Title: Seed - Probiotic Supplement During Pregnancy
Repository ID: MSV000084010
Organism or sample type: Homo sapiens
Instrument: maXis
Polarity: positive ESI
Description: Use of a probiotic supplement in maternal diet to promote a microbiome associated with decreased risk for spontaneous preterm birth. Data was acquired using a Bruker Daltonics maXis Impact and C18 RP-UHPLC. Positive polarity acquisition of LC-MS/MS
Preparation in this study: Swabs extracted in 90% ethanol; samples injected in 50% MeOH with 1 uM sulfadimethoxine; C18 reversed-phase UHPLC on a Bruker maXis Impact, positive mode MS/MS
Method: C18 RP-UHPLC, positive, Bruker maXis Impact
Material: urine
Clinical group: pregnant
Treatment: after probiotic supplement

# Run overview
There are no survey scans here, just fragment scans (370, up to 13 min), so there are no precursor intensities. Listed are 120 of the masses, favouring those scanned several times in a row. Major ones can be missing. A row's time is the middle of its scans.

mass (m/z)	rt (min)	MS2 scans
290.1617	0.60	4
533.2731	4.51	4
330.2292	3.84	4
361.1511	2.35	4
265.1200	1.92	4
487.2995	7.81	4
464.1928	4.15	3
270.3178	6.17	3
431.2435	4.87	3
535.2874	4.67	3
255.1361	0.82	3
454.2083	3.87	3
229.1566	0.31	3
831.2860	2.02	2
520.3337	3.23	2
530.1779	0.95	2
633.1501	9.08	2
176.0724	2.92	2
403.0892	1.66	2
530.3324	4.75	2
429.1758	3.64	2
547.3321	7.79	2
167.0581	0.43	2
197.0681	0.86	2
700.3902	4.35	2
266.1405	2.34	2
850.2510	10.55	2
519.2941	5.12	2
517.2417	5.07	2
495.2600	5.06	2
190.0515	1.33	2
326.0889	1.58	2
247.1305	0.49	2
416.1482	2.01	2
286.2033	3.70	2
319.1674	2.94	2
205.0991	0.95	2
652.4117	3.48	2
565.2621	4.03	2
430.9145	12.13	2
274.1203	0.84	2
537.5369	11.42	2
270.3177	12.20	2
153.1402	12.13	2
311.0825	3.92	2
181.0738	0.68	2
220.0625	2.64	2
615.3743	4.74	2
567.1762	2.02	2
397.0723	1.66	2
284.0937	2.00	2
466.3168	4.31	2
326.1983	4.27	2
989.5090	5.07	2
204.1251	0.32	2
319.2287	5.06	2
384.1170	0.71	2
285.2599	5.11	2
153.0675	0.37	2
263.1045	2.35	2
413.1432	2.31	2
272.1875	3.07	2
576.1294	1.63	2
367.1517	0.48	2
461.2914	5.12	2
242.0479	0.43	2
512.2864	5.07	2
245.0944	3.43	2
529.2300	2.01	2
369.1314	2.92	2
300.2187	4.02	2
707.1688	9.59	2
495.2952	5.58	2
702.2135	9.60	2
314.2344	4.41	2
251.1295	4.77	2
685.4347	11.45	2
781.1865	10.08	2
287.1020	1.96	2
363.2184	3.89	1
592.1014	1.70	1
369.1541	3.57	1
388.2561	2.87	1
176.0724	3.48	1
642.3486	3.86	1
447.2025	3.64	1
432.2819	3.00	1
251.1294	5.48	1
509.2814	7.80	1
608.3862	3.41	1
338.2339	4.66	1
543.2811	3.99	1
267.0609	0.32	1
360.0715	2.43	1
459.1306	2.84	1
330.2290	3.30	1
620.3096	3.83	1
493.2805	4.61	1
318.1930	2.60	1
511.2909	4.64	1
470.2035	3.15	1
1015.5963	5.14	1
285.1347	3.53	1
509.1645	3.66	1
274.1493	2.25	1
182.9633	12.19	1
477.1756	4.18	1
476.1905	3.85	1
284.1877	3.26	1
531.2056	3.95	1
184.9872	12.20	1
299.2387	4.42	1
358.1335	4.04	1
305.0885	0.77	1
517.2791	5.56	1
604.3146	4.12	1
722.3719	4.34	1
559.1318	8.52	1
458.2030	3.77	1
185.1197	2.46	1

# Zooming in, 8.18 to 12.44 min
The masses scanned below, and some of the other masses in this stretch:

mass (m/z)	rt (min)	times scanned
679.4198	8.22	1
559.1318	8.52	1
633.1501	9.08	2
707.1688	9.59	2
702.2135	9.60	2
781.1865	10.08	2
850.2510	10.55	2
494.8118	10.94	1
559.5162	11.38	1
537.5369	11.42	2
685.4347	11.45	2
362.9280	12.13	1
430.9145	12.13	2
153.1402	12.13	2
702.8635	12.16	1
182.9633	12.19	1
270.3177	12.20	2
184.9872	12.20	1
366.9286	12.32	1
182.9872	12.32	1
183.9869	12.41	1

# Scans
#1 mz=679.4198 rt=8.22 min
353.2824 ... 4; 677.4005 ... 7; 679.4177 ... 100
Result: Tentative composition C39H60NaO8+. This scan alone may not settle the call.

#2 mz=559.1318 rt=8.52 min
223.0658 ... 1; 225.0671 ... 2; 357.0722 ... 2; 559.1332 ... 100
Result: Reads as siloxane background ion. This scan alone may not settle the call.

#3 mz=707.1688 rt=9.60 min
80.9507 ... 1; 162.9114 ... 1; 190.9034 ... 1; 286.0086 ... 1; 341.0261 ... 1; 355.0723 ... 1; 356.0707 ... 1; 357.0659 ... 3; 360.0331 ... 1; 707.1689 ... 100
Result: Reads as siloxane background ion. This scan alone may not settle the call.

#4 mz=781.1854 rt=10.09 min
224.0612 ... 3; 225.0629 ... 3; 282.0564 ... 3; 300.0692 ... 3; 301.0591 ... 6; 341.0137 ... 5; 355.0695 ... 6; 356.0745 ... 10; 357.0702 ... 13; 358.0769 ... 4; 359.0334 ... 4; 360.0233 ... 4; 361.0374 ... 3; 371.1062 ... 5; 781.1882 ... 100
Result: Reads as siloxane background ion. This scan alone may not settle the call.

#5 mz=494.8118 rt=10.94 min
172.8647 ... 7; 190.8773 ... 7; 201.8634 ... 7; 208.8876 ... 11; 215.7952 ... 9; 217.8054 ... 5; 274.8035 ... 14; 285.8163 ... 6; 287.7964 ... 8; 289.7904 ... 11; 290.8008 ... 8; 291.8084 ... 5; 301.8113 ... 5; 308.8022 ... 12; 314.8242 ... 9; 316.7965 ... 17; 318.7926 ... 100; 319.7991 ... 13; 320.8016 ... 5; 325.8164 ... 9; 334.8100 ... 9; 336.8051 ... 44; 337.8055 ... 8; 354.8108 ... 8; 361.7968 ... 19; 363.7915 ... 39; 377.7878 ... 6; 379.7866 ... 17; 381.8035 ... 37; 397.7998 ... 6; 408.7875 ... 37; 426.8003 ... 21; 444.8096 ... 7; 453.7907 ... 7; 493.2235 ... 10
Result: Reads as inorganic or metal-containing ion.

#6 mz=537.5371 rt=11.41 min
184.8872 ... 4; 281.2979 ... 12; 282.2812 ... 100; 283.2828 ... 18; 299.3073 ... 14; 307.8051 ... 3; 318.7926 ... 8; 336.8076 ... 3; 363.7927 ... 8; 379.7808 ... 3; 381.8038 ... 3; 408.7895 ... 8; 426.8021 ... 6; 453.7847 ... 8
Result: Tentatively N-[2-(hexadecanoylamino)ethyl]hexadecanamide, CCCCCCCCCCCCCCCC(=O)NCCNC(=O)CCCCCCCCCCCCCCC or a related isomer (C34H68N2O2, [M+H]+). Class: Fatty Acyls. This scan alone may not settle the call.
Peak formulas, by exact mass:
- 299.3073: C18H39N2O+
- 282.2812: C18H36NO+
- 281.2979: C18H37N2+

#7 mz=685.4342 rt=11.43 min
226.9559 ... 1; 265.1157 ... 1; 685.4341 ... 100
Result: Tentative composition C42H63NaO4P+. Another ion of the same compound would help confirm this.

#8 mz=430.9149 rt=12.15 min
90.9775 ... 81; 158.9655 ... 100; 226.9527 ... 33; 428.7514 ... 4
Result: Reads as salt cluster ion.

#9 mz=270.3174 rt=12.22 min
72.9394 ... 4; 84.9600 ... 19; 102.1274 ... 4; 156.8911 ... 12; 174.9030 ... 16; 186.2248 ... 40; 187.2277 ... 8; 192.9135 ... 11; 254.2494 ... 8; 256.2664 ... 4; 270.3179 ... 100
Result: Tentative composition C18H40N+.

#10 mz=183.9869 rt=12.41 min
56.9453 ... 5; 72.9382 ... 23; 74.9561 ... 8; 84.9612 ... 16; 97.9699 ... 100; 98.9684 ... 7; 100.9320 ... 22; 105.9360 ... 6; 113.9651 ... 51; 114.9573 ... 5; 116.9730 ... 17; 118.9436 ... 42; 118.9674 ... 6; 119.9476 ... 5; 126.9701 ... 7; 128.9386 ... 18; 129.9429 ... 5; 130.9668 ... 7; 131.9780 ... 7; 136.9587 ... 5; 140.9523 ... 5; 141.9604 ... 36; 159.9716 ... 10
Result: Reads as inorganic or metal-containing ion.

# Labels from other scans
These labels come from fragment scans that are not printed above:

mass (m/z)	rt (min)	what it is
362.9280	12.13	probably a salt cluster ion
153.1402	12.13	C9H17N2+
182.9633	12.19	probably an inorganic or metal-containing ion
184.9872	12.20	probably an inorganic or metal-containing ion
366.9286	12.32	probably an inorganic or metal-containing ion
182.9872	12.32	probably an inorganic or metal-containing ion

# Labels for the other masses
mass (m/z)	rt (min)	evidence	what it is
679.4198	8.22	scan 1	tentatively C39H60NaO8+
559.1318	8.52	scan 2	probably a siloxane background ion
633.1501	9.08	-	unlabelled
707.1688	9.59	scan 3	probably a siloxane background ion
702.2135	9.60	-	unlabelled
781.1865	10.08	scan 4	probably a siloxane background ion
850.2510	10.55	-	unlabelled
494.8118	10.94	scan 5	probably an inorganic or metal-containing ion
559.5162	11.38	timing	probably [M+Na]+ of the molecule that gives 537.5369 (tentatively N-[2-(hexadecanoylamino)ethyl]hexadecanamide or an isomer), usually a lab contaminant
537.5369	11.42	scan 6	tentatively N-[2-(hexadecanoylamino)ethyl]hexadecanamide or an isomer, C34H68N2O2 [M+H]+, usually a lab contaminant
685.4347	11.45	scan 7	tentatively C42H63NaO4P+
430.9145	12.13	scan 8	probably a salt cluster ion
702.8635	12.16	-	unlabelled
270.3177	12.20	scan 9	tentatively C18H40N+
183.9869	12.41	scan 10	probably an inorganic or metal-containing ion

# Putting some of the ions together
- At 11.42 min, 2 masses probably come from one molecule, tentatively N-[2-(hexadecanoylamino)ethyl]hexadecanamide or an isomer (C34H68N2O2), usually a lab contaminant: 537.5369 [M+H]+ and 559.5162 [M+Na]+.